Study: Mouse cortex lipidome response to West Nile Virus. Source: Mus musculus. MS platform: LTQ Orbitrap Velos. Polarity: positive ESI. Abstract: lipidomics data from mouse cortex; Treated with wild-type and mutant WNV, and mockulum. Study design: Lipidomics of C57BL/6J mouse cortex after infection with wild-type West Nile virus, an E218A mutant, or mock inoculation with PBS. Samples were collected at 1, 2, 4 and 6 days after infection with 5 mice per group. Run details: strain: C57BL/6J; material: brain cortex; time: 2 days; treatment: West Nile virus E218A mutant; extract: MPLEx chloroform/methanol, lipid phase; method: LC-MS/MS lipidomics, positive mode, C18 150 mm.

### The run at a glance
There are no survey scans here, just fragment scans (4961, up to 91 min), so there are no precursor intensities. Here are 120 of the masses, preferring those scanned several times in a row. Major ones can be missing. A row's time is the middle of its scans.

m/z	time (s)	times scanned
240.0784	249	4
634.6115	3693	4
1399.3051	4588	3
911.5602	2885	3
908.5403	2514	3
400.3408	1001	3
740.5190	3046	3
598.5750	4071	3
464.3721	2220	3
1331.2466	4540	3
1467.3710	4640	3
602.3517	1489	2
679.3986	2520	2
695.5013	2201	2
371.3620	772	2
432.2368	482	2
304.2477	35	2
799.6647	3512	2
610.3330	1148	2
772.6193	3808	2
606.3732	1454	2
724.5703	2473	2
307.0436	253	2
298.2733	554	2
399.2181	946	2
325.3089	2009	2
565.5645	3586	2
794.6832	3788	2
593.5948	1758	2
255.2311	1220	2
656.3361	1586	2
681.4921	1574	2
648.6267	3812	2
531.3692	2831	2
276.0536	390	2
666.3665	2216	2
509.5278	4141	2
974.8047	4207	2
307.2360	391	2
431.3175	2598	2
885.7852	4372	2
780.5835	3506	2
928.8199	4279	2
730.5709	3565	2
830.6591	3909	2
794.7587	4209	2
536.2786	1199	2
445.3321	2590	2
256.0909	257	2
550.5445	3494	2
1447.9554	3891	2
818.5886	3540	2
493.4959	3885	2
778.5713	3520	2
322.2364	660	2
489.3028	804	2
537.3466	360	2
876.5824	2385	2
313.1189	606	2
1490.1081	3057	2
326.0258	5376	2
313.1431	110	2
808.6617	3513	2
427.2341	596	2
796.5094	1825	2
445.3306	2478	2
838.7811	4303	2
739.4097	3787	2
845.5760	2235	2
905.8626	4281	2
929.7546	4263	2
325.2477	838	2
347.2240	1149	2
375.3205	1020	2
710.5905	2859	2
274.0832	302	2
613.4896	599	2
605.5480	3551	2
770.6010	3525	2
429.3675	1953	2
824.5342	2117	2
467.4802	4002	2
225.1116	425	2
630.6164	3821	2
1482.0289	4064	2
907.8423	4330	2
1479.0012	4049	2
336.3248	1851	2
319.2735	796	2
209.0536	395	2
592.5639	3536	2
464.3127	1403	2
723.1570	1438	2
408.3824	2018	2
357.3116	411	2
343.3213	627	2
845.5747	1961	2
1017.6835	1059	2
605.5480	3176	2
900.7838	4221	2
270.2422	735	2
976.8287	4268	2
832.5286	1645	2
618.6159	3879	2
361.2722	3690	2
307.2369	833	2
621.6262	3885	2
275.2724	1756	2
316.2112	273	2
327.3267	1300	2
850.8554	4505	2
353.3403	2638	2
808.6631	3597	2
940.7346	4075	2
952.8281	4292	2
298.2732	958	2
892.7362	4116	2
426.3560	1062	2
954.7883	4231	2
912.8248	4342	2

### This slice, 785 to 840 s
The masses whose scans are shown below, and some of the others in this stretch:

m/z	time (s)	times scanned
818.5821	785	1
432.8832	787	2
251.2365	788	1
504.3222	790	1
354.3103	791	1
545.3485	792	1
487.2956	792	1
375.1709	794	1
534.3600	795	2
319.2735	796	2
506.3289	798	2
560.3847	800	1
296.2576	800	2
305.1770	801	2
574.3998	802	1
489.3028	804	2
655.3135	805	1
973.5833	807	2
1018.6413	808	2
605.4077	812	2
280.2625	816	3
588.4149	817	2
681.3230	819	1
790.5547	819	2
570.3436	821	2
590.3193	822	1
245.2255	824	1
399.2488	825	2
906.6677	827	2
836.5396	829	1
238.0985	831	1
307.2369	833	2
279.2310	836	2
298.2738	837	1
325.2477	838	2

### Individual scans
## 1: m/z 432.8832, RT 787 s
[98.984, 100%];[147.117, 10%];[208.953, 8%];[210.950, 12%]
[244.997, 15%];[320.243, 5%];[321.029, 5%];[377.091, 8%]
Reads as inorganic or metal-containing ion. Confidence 0.80.

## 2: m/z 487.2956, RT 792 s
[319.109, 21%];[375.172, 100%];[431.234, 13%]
[M+H]+ of C29H43O4P; best candidate, uncertain: CC(C)(C)c1cc2c(c(C(C)(C)C)c1)OP(=O)(O)Oc1c(cc(C(C)(C)C)cc1C(C)(C)C)C2. Confidence 0.54. Likely class: Organic phosphoric acids and derivatives.
Peak formulas, by exact mass:
319.109 C17H20O4P+ (C12H24 lost)
375.172 C21H28O4P+ (C8H16 lost)
431.234 C25H36O4P+ (C4H8 lost)
Chance of each structure for C29H43O4P [M+H]+:
CC(C)(C)c1cc2c(c(C(C)(C)C)c1)OP(=O)(O)Oc1c(cc(C(C)(C)C)cc1C(C)(C)C)C2: 54%
CC(C)(C)c1ccc2c(C(C)(C)C)c1Cc1c(C(C)(C)C)ccc(c1C(C)(C)C)OP(=O)(O)O2: 4%
COP1(=O)Oc2c(cc(C(C)(C)C)cc2C(C)(C)C)-c2cc(C(C)(C)C)cc(C(C)(C)C)c2O1: 4%
CC(C)(C)c1cc2c(c(C(C)(C)C)c1)Cc1c(cc(C(C)(C)C)cc1C(C)(C)C)OP(=O)(O)O2: 4%
none of these: 34%

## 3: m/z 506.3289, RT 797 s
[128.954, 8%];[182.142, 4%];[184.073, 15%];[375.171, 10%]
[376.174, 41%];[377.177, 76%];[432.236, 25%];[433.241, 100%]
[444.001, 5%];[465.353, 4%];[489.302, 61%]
Ion formula probably C29H47NO4P+. The selected precursor is its M+2 isotope peak.

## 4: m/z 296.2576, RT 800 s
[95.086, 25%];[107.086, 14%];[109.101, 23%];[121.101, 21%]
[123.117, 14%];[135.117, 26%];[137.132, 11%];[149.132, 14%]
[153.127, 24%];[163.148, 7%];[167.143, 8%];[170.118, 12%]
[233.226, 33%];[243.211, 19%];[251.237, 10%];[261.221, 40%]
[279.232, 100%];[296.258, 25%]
The ion is C18H34NO2+. Confidence 0.98.
Peak formulas, by exact mass:
95.086 C7H11+
107.086 C8H11+ (C10H23NO2 lost)
109.101 C8H13+ (C10H21NO2 lost)
121.101 C9H13+ (C9H21NO2 lost)
123.117 C9H15+ (C9H19NO2 lost)
135.117 C10H15+ (C8H19NO2 lost)
137.132 C10H17+ (C8H17NO2 lost)
149.132 C11H17+ (C7H17NO2 lost)
153.127 C10H17O+ (C8H17NO lost)
163.148 C12H19+ (C6H15NO2 lost)
167.143 C11H19O+ (C7H15NO lost)
170.118 C9H16NO2+ (C9H18 lost)
233.226 C17H29+ (CH5NO2 lost)
243.211 C18H27+ (2 H2O + NH3 lost)
251.237 C17H31O+ (CH3NO lost)
261.221 C18H29O+ (H2O + NH3 lost)
279.232 C18H31O2+ (NH3 lost)
296.258 precursor

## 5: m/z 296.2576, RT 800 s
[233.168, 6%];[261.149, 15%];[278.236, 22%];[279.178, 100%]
The ion is C18H34NO2+. This scan alone may not settle the call. Some main peaks are unassigned, so the spectrum may be mixed.

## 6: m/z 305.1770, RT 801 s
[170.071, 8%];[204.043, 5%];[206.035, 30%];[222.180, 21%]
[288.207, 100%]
The ion is C18H26ClN2+. This scan alone may not settle the call. Some main peaks are unassigned, so the spectrum may be mixed.

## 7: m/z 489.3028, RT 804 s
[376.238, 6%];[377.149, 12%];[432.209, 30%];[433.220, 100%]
Ion formula probably C29H44O4P+. The selected precursor is its M+2 isotope peak.

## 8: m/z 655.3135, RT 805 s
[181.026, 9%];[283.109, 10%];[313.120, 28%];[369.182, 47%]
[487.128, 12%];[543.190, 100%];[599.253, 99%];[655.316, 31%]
Mass differences fit C4H8 to 599.253. Tentative formulas, best first: C40H44N2NaO5+ 0.23. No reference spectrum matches.

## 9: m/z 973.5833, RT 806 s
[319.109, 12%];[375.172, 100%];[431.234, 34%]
Ion formula probably C58H87O8P2+. Confidence 0.83.
Peak formulas, by exact mass:
319.109 C17H20O4P+
375.172 C21H28O4P+

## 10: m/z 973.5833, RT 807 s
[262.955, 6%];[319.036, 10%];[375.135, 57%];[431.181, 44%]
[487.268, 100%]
Ion formula probably C58H87O8P2+. This scan alone may not settle the call. Confidence 0.82.
Peak formulas, by exact mass:
375.135 C20H24O5P+
431.181 C34H23+

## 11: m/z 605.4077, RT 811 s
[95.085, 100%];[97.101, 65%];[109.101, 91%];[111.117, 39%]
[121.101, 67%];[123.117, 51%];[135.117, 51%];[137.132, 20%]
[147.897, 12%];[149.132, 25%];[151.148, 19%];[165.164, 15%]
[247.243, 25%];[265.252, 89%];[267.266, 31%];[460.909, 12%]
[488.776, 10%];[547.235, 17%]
Fragments with one fitting formula: 165.164 C12H21+, 151.148 C11H19+, 149.132 C11H17+, 137.132 C10H17+, 135.117 C10H15+, 123.117 C9H15+, 121.101 C9H13+, 111.117 C8H15+, 109.101 C8H13+, 97.101 C7H13+, 95.085 C7H11+. No formula scored well. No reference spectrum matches.

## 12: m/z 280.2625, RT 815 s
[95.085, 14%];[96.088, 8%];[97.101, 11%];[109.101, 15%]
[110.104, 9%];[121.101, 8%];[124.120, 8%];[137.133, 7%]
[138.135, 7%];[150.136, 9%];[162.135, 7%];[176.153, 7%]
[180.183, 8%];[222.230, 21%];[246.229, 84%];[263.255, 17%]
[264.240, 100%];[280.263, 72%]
The ion is C18H34NO+. This scan alone may not settle the call. Some main peaks are unassigned, so the spectrum may be mixed.

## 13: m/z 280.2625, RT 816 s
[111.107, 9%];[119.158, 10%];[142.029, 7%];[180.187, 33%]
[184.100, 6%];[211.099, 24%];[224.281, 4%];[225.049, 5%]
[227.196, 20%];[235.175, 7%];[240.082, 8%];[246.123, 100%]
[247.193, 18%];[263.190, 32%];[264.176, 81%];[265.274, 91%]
Ion formula probably C18H34NO+. Some main peaks are unassigned, so the spectrum may be mixed.

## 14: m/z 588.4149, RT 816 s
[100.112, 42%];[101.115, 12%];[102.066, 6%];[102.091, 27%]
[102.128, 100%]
Fragments with one fitting formula: 102.128 C6H16N+, 102.091 C5H12NO+, 102.066 C3H8N3O+, 100.112 C6H14N+. No formula scored well. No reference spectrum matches.

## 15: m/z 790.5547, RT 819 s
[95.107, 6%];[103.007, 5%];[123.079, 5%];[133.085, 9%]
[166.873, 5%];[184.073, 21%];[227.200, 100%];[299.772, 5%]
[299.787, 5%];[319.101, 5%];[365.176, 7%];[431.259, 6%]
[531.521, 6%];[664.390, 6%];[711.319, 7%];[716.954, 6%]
Ion formula probably C42H81NO10P+. Confidence 0.73.
Peak formulas, by exact mass:
184.073 C5H15NO4P+
227.200 C14H27O2+
365.176 C23H25O4+
431.259 C29H35O3+

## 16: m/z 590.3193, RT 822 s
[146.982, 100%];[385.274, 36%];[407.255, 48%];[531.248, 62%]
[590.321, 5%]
Likely the lipid LPC 22:6 (C30H50NO7P, [M+Na]+). Confidence 0.76.
Peak formulas, by exact mass:
146.982 C2H5NaO4P+
385.274 C25H37O3+
531.248 C27H41NaO7P+ (C3H9N lost)
590.321 precursor

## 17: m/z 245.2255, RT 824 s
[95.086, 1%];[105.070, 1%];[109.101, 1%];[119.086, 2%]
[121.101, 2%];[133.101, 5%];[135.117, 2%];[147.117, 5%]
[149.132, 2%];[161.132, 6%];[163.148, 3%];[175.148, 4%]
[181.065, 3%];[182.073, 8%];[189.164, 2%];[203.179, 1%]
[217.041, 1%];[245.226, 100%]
The ion is C18H29+. Confidence 1.00.
Peak formulas, by exact mass:
95.086 C7H11+ (C11H18 lost)
105.070 C8H9+ (C10H20 lost)
109.101 C8H13+ (C10H16 lost)
119.086 C9H11+ (C9H18 lost)
121.101 C9H13+ (C9H16 lost)
133.101 C10H13+ (C8H16 lost)
135.117 C10H15+ (C8H14 lost)
147.117 C11H15+ (C7H14 lost)
149.132 C11H17+ (C7H12 lost)
161.132 C12H17+ (C6H12 lost)
163.148 C12H19+ (C6H10 lost)
175.148 C13H19+ (C5H10 lost)
189.164 C14H21+ (C4H8 lost)
203.179 C15H23+ (C3H6 lost)
245.226 precursor
Chance of each structure for C18H30O [M+H-H2O]+:
octadeca-7,9,12,15-tetraen-6-ol, CCC=CCC=CCC=CC=CC(O)CCCCC: 6%
octadeca-6,10,12,15-tetraen-9-ol, CCC=CCC=CC=CC(O)CC=CCCCCC: 6%
octadeca-4,6,9,12-tetraen-3-ol, CCCCCC=CCC=CCC=CC=CC(O)CC: 4%
none of these: 84%

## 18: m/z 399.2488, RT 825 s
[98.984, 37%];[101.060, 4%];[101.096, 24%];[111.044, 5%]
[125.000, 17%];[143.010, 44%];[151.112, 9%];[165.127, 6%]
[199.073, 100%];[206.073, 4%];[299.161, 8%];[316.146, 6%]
[M+H]+ of C18H39O7P. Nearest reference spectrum Tri(butoxyethyl)phosphate, CCCCOCCOP(=O)(OCCOCCCC)OCCOCCCC; the fit is partial, so an isomer is as likely.
Peak formulas, by exact mass:
125.000 C2H6O4P+
143.010 C2H8O5P+
199.073 C6H16O5P+
299.161 C12H28O6P+ (C6H12O lost)

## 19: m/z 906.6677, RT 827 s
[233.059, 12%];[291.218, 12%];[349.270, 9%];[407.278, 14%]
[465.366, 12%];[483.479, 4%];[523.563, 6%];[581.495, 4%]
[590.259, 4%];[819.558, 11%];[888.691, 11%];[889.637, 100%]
The ion is C45H96NO16+. This scan alone may not settle the call.

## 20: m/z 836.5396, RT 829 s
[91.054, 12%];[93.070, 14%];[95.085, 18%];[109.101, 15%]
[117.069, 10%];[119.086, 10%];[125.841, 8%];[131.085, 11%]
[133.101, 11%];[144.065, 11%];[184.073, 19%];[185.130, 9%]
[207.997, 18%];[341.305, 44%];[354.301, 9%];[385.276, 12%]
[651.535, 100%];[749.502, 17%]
[M+H]+ of PS 40:6, C46H78NO10P (rule-based lipid annotation).
Peak formulas, by exact mass:
91.054 C7H7+
93.070 C7H9+
95.085 C7H11+
109.101 C8H13+
117.069 C9H9+
119.086 C9H11+
131.085 C10H11+
133.101 C10H13+
144.065 C6H10NO3+
341.305 C21H41O3+
354.301 C21H40NO3+

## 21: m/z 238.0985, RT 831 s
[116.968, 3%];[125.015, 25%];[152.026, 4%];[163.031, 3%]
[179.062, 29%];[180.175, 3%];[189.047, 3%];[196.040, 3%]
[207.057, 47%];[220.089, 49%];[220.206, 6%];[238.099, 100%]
[M+H]+ of C13H16ClNO: Ketamine, CNC1(c2ccccc2Cl)CCCCC1=O, or an isomer much like it. Confidence 0.95.
Peak formulas, by exact mass:
125.015 C7H6Cl+ (C6H11NO lost)
152.026 C8H7ClN+ (C5H10O lost)
163.031 C10H8Cl+ (C3H9NO lost)
179.062 C11H12Cl+ (C2H5NO lost)
189.047 C12H10Cl+
207.057 C12H12ClO+ (CH5N lost)
220.089 C13H15ClN+ (H2O lost)
238.099 precursor
Chance of each structure for C13H16ClNO [M+H]+:
Ketamine, CNC1(c2ccccc2Cl)CCCCC1=O: 46%
none of these: 54%

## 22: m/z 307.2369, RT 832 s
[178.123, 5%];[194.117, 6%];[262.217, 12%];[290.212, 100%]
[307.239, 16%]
The ion is C18H31N2O2+. Confidence 0.97.
Peak formulas, by exact mass:
178.123 C11H16NO+ (C7H15NO lost)
194.117 C11H16NO2+ (C7H15N lost)
262.217 C17H28NO+ (CH3NO lost)
290.212 C18H28NO2+ (NH3 lost)
307.239 precursor

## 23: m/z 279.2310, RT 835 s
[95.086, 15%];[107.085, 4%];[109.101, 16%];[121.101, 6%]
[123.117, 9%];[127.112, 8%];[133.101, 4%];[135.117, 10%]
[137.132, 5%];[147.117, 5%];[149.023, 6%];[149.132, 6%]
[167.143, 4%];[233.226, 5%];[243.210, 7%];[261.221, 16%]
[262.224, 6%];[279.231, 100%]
The ion is C18H31O2+. Confidence 1.00.
Peak formulas, by exact mass:
95.086 C7H11+ (C11H20O2 lost)
107.085 C8H11+ (C10H20O2 lost)
109.101 C8H13+ (C10H18O2 lost)
121.101 C9H13+ (C9H18O2 lost)
123.117 C9H15+ (C9H16O2 lost)
127.112 C8H15O+ (C10H16O lost)
133.101 C10H13+ (C8H18O2 lost)
135.117 C10H15+ (C8H16O2 lost)
137.132 C10H17+ (C8H14O2 lost)
147.117 C11H15+ (C7H16O2 lost)
149.132 C11H17+ (C7H14O2 lost)
167.143 C11H19O+ (C7H12O lost)
233.226 C17H29+ (CH2O2 lost)
243.210 C18H27+ (2 H2O lost)
261.221 C18H29O+ (H2O lost)
279.231 precursor

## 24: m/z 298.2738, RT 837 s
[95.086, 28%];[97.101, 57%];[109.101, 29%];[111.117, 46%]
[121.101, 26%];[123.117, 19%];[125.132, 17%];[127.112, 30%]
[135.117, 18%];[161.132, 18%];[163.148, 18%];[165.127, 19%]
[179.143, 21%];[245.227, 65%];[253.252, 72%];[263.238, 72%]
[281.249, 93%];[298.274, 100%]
The ion is C18H36NO2+. Confidence 0.98.
Peak formulas, by exact mass:
95.086 C7H11+
97.101 C7H13+
109.101 C8H13+ (C10H23NO2 lost)
111.117 C8H15+ (C10H21NO2 lost)
121.101 C9H13+
123.117 C9H15+ (C9H21NO2 lost)
125.132 C9H17+ (C9H19NO2 lost)
127.112 C8H15O+ (C10H21NO lost)
135.117 C10H15+
161.132 C12H17+
163.148 C12H19+
245.227 C18H29+ (2 H2O + NH3 lost)
253.252 C17H33O+ (CH3NO lost)
263.238 C18H31O+ (H2O + NH3 lost)
281.249 C18H33O2+ (NH3 lost)
298.274 precursor
Chance of each structure for C18H35NO2 [M+H]+:
10-oxooctadecanamide, CCCCCCCCC(=O)CCCCCCCCC(N)=O: 25%
8-(3-octyloxiran-2-yl)octanamide, CCCCCCCCC1OC1CCCCCCCC(N)=O: 8%
none of these: 67%

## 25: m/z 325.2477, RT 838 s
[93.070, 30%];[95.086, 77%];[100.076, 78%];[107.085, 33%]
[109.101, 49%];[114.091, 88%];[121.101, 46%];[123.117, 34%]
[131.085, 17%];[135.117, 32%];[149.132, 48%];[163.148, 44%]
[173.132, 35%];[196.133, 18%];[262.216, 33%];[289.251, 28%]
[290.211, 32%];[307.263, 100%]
Ion formula probably C18H33N2O3+. This ion alone may not settle the call. Confidence 0.59.
Peak formulas, by exact mass:
93.070 C7H9+
95.086 C7H11+
100.076 C5H10NO+
107.085 C8H11+
109.101 C8H13+
114.091 C6H12NO+
121.101 C9H13+
123.117 C9H15+
131.085 C10H11+
135.117 C10H15+ (C8H18N2O3 lost)
149.132 C11H17+ (C7H16N2O3 lost)
163.148 C12H19+ (C6H14N2O3 lost)
173.132 C13H17+
196.133 C11H18NO2+ (C7H15NO lost)
262.216 C17H28NO+ (CH5NO2 lost)
290.211 C18H28NO2+ (H2O + NH3 lost)

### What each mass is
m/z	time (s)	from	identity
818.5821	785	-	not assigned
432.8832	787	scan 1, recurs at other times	probably an inorganic or metal-containing ion (perhaps background, or a peak's tail)
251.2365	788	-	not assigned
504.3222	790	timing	probably [M+NH4]+ of the molecule that gives 487.2956 (C29H43O4P), usually a lab contaminant
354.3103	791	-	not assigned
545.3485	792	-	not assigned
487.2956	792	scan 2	tentatively CC(C)(C)c1cc2c(c(C(C)(C)C)c1)OP(=O)(O)Oc1c(cc(C(C)(C)C)cc1C(C)(C)C)C2, C29H43O4P [M+H]+, usually a lab contaminant
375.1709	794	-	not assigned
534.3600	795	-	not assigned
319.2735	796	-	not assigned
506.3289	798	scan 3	perhaps an isotope peak of C29H47NO4P+
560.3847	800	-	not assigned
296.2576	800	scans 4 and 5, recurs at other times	C18H34NO2+ (perhaps background, or a peak's tail)
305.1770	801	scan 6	probably C18H26ClN2+ (the spectrum may be mixed)
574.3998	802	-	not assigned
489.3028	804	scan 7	perhaps an isotope peak of C29H44O4P+
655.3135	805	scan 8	not assigned
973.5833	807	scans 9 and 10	tentatively C58H87O8P2+
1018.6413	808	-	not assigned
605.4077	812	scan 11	not assigned
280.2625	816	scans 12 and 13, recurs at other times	probably C18H34NO+ (the spectrum may be mixed) (perhaps background, or a peak's tail)
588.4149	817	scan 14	not assigned
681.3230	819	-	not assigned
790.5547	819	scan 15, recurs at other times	tentatively C42H81NO10P+ (perhaps background, or a peak's tail)
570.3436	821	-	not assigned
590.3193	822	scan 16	likely LPC 22:6, C30H50NO7P [M+Na]+
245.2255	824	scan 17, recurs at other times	C18H29+ (perhaps background, or a peak's tail)
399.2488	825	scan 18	tentatively Tri(butoxyethyl)phosphate or an isomer, C18H39O7P [M+H]+, usually a lab contaminant
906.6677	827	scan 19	probably C45H96NO16+
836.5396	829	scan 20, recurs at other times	PS 40:6, C46H78NO10P [M+H]+ (perhaps background, or a peak's tail)
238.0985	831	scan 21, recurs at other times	Ketamine or an isomer, C13H16ClNO [M+H]+ (perhaps background, or a peak's tail)
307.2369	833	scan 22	C18H31N2O2+
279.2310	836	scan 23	C18H31O2+
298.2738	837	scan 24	C18H36NO2+
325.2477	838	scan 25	tentatively C18H33N2O3+

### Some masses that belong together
- At 792 s, 2 masses probably come from one molecule, tentatively CC(C)(C)c1cc2c(c(C(C)(C)C)c1)OP(=O)(O)Oc1c(cc(C(C)(C)C)cc1C(C)(C)C)C2 (C29H43O4P), usually a lab contaminant: 487.2956 [M+H]+ and 504.3222 [M+NH4]+.